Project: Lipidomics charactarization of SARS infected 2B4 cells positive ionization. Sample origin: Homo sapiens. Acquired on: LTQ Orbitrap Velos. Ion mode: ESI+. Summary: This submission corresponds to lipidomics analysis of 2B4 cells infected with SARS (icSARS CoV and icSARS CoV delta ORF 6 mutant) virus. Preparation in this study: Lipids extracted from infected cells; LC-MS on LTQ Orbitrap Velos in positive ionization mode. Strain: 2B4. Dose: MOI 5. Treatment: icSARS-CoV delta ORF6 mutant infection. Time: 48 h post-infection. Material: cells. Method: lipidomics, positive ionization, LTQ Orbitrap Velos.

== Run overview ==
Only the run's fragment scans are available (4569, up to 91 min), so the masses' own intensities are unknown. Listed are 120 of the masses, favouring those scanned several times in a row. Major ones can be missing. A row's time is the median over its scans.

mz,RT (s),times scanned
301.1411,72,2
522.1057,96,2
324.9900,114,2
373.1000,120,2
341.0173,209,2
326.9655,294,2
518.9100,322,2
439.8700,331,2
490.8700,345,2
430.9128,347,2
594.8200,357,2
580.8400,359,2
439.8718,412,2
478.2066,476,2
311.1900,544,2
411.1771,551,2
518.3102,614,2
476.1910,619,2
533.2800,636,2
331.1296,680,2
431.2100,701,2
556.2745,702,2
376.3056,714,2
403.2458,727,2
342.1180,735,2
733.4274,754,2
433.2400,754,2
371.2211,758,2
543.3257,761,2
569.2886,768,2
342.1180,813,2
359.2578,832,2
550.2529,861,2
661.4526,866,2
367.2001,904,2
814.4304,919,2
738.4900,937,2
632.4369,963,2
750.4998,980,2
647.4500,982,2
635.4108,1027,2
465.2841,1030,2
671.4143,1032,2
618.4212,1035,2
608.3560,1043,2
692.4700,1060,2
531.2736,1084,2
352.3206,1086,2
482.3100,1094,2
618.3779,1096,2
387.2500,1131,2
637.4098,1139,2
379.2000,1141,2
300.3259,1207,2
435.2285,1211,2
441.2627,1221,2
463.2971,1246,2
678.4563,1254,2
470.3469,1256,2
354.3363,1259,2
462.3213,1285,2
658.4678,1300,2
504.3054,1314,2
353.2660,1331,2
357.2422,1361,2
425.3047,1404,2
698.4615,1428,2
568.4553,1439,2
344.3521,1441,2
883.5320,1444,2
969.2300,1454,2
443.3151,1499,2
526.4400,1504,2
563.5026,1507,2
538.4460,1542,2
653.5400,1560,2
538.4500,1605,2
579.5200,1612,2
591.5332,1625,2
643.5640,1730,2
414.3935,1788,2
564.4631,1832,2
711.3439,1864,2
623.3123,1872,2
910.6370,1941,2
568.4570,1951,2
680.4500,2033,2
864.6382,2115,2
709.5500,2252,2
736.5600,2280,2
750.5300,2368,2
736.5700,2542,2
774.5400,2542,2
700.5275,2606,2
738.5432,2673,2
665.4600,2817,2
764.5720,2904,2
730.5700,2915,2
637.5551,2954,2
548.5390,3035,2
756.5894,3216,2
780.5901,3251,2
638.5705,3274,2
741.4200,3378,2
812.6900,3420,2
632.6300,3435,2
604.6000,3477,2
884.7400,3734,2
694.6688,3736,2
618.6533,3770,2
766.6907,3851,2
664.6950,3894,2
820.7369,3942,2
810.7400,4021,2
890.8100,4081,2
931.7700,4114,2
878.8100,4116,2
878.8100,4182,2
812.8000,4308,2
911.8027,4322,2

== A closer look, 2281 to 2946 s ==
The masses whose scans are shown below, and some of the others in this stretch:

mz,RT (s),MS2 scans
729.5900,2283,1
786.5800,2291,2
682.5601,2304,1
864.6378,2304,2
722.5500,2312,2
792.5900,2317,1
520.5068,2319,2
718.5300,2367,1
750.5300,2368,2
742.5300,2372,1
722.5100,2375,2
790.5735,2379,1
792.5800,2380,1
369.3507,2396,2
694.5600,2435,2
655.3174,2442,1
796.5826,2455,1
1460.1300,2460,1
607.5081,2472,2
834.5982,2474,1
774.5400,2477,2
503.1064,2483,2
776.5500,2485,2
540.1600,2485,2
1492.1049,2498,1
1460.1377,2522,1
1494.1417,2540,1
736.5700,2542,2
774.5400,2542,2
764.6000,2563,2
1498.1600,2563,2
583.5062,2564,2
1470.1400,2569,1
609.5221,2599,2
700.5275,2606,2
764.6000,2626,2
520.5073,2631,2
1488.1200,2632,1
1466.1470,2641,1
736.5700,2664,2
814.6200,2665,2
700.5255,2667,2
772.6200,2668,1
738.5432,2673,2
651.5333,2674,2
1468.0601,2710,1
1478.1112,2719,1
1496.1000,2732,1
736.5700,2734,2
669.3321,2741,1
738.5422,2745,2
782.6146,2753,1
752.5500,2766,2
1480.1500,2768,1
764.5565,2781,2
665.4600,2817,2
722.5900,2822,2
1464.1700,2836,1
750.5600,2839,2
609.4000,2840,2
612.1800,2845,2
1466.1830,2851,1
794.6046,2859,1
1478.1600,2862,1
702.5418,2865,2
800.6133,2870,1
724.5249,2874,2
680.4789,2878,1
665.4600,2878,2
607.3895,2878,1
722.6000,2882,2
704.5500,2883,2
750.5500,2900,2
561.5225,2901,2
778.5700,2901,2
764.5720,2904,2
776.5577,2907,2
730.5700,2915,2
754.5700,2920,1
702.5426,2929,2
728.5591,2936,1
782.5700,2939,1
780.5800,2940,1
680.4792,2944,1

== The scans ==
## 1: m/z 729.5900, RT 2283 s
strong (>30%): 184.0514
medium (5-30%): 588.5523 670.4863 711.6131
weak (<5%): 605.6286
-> Likely formula C41H81N2O6P ([M+H]+, ion C41H82N2O6P+). This scan alone may not settle the call.

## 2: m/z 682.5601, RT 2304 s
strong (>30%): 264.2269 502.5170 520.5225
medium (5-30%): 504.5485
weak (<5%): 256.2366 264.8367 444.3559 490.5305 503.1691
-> Likely inorganic or metal-containing ion.

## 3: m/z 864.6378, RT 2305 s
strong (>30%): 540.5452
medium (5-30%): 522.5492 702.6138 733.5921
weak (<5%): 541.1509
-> The ion is C46H90NO13+. This scan alone may not settle the call.
Annotated peaks: 702.6138 C45H82O5+•

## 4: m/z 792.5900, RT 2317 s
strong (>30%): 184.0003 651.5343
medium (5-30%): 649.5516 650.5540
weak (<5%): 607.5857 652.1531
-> Likely the lipid PC 38:4 (C46H84NO8P, [M+H-H2O]+).
Annotated peaks: 649.5516 C37H78O6P+ (C9H5NO lost); 184.0003 C3H7NO6P+

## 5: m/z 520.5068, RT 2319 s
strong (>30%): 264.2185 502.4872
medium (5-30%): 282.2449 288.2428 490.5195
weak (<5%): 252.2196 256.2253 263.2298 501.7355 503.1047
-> The ion is C34H66NO2+. This scan alone may not settle the call. Much of the strong signal is not assigned to this ion.

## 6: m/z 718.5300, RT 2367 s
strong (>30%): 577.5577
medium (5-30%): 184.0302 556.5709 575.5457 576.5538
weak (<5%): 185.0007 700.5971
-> Ranked ion formulas (unconfirmed): C39H78NO6P2+ 0.11.

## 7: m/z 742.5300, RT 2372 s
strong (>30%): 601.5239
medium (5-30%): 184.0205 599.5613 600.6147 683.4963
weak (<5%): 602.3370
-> Tentative composition C41H75NO8P+. What was isolated is the M+2 isotope of that ion.

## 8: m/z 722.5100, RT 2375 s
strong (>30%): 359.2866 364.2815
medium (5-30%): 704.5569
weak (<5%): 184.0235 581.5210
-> The ion is C41H73NO7P+. This scan alone may not settle the call.

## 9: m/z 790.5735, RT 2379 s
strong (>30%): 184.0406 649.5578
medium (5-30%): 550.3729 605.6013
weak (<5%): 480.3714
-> Tentative composition C46H81NO7P+. This scan alone may not settle the call.

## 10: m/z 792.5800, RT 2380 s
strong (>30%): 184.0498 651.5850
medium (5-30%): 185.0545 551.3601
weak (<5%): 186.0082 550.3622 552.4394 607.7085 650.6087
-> Tentative composition C46H81NO7P+. What was isolated is the M+2 isotope of that ion.

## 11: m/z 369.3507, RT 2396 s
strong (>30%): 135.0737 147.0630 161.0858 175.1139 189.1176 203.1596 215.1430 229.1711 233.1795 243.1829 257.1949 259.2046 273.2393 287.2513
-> The ion is C27H45+. This scan alone may not settle the call. Much of the strong signal is not assigned to this ion.

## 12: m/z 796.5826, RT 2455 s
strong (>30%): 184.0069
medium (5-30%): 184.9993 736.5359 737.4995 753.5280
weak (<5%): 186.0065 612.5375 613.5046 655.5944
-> Tentative composition C45H83NO8P+. This scan alone may not settle the call.
Annotated peaks: 184.9993 C7H6O4P+

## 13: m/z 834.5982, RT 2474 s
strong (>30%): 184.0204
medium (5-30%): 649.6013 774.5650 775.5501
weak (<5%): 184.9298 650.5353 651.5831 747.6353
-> Tentative composition C48H85NO8P+.

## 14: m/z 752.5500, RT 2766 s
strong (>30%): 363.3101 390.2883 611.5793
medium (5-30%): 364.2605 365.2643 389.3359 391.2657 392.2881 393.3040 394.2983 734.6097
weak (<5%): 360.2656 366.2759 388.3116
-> Tentative composition C43H77NO7P+. What was isolated is the M+2 isotope of that ion.

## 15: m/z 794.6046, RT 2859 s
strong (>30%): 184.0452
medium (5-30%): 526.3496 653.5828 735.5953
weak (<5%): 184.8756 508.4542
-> Tentative composition C46H85NO7P+. This scan alone may not settle the call.

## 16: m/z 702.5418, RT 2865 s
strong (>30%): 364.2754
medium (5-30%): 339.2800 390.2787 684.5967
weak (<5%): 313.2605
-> Tentative composition C39H77NO7P+.

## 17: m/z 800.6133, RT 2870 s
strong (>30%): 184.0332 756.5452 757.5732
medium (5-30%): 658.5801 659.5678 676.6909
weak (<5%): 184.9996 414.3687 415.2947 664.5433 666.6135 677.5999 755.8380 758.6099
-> Tentative composition C45H87NO8P+. This scan alone may not settle the call.

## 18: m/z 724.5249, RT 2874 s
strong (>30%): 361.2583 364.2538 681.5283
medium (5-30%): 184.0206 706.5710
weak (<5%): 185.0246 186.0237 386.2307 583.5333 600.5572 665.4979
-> Tentative composition C41H75NO7P+.

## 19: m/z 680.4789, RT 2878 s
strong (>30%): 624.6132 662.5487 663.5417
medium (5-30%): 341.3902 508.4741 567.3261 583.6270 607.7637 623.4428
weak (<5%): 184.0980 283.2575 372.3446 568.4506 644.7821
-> Tentative composition C42H67NO4P+. Another ion of the same compound would help confirm this. Much of the strong signal is not assigned to this ion.

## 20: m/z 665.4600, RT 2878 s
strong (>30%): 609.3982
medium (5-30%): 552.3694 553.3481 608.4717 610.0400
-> Tentative composition C42H64O4P+. What was isolated is the M+2 isotope of that ion.

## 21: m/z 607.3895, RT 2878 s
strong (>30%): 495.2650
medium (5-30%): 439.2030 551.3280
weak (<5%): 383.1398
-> Likely formula C38H55O4P ([M+H]+, ion C38H56O4P+).
Chance of each structure for C38H55O4P [M+H]+: CC(C)(C)c1ccc(OP(=O)(Oc2ccc(C(C)(C)C)cc2C(C)(C)C)Oc2ccc(C(C)(C)C)cc2C(C)(C)C)cc1 (in silico) 0.16; (2-tert-butylphenyl) bis(2,4-ditert-butylphenyl) phosphate, CC(C)(C)c1ccc(OP(=O)(Oc2ccccc2C(C)(C)C)Oc2ccc(C(C)(C)C)cc2C(C)(C)C)c(C(C)(C)C)c1 0.04; other 0.80
Annotated peaks: 551.3280 C34H48O4P+ (C4H8 lost); 495.2650 C30H40O4P+ (C8H16 lost); 439.2030 C26H32O4P+ (C12H24 lost); 383.1398 C22H24O4P+

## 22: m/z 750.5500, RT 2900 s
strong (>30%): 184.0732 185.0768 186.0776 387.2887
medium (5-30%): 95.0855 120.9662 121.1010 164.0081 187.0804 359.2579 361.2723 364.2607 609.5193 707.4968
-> Small ions: 121.1010 C9H13+, 95.0855 C7H11+.

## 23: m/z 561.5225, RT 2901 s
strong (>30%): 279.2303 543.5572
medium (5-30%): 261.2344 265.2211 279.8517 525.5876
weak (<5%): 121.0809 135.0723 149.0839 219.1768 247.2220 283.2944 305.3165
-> Tentative composition C37H69O3+. This scan alone may not settle the call.

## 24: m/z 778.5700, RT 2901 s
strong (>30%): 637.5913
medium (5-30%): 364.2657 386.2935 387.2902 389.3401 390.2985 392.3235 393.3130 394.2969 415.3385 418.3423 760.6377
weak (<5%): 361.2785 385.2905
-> Tentative composition C45H81NO7P+. This scan alone may not settle the call.
Annotated peaks: 637.5913 C44H77O2+ (CH4NO5P lost); 418.3423 C23H49NO3P+; 394.2969 C23H40NO4+; 393.3130 C21H46O4P+; 390.2985 C24H40NO3+; 389.3401 C26H45O2+; 387.2902 C25H39O3+; 385.2905 C29H37+

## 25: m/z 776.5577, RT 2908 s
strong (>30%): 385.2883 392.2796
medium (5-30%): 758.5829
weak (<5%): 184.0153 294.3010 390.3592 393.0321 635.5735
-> Likely formula C45H78NO7P ([M+H]+, ion C45H79NO7P+). This scan alone may not settle the call.
Annotated peaks: 392.2796 C23H38NO4+

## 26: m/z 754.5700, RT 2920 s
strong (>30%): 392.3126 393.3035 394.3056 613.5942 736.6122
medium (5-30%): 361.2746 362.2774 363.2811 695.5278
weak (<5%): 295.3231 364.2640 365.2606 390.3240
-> Tentative composition C43H81NO7P+. This scan alone may not settle the call.

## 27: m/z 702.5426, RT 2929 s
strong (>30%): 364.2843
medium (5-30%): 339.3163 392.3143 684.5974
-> Tentative composition C39H77NO7P+. Class: Glycerophospholipids. This scan alone may not settle the call.
Annotated peaks: 392.3143 C24H42NO3+; 364.2843 C22H38NO3+

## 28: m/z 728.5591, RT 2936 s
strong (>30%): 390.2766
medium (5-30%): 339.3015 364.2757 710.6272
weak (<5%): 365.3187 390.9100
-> A weak lead: PE 36:1, C41H80NO8P, [M+H-H2O]+. This scan alone may not settle the call.
Annotated peaks: 390.2766 C20H41NO4P+

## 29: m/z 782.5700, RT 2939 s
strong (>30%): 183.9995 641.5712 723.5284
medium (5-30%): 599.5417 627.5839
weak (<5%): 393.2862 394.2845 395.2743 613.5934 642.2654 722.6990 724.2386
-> Tentative composition C44H81NO8P+. This scan alone may not settle the call.

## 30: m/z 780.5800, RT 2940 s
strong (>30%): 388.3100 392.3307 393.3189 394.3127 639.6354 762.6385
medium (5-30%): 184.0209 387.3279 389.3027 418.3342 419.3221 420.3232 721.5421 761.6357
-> Tentative composition C45H81NO7P+. What was isolated is the M+2 isotope of that ion.

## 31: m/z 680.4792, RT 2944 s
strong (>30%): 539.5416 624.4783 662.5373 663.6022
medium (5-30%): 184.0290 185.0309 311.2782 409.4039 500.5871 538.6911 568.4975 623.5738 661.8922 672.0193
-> Tentative composition C42H67NO4P+. Another ion of the same compound would help confirm this. Much of the strong signal is not assigned to this ion.

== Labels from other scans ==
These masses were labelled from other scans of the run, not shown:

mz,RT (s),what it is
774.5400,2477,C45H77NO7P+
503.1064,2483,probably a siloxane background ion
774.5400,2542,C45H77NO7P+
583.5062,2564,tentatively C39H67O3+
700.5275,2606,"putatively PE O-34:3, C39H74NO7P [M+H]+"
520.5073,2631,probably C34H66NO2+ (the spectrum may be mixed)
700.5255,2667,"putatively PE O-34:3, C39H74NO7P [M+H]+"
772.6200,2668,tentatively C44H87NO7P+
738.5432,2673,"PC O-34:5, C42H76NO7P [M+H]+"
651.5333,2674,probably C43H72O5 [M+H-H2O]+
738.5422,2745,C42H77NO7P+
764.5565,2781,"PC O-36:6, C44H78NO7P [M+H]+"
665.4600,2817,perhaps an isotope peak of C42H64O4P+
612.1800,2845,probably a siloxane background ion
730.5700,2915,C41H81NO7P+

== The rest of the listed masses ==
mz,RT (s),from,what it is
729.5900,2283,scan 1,probably C41H81N2O6P [M+H]+
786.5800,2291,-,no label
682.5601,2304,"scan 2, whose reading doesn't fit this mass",no label
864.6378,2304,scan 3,probably C46H90NO13+
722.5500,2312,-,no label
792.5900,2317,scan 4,"likely PC 38:4, C46H84NO8P [M+H-H2O]+"
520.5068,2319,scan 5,probably C34H66NO2+ (the spectrum may be mixed)
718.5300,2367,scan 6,no label
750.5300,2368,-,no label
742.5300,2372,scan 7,perhaps an isotope peak of C41H75NO8P+
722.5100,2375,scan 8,probably C41H73NO7P+
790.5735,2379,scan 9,tentatively C46H81NO7P+
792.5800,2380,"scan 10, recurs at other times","perhaps an isotope peak of C46H81NO7P+ (perhaps background, or a peak's tail)"
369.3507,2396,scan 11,probably C27H45+ (the spectrum may be mixed)
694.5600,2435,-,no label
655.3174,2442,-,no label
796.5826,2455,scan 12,tentatively C45H83NO8P+
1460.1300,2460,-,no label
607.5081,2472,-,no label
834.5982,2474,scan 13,tentatively C48H85NO8P+
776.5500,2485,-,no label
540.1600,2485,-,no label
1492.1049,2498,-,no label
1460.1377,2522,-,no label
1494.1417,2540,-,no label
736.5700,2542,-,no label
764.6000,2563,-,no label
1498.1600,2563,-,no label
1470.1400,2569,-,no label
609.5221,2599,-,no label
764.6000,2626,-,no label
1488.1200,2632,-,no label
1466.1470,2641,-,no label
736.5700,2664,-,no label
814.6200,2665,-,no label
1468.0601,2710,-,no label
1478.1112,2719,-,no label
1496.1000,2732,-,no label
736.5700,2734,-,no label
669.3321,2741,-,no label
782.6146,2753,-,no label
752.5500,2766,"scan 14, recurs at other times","perhaps an isotope peak of C43H77NO7P+ (perhaps background, or a peak's tail)"
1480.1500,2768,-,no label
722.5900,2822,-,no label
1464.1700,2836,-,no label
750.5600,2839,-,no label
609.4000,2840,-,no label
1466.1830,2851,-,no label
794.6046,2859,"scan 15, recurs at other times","tentatively C46H85NO7P+ (perhaps background, or a peak's tail)"
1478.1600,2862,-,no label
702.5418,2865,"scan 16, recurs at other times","tentatively C39H77NO7P+ (perhaps background, or a peak's tail)"
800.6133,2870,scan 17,tentatively C45H87NO8P+
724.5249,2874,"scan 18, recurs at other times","tentatively C41H75NO7P+ (perhaps background, or a peak's tail)"
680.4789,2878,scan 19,tentatively C42H67NO4P+ (the spectrum may be mixed)
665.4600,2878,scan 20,perhaps an isotope peak of C42H64O4P+
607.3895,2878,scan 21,probably C38H55O4P [M+H]+
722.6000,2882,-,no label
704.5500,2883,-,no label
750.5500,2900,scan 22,no label
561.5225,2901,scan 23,tentatively C37H69O3+
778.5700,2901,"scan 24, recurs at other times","tentatively C45H81NO7P+ (perhaps background, or a peak's tail)"
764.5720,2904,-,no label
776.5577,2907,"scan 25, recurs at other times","probably C45H78NO7P [M+H]+ (perhaps background, or a peak's tail)"
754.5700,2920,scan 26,tentatively C43H81NO7P+
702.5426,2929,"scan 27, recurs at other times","tentatively C39H77NO7P+ (perhaps background, or a peak's tail)"
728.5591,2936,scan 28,"tentatively PE 36:1, C41H80NO8P [M+H-H2O]+"
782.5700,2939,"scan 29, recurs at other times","tentatively C44H81NO8P+ (perhaps background, or a peak's tail)"
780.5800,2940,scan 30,perhaps an isotope peak of C45H81NO7P+
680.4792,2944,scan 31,tentatively C42H67NO4P+ (the spectrum may be mixed)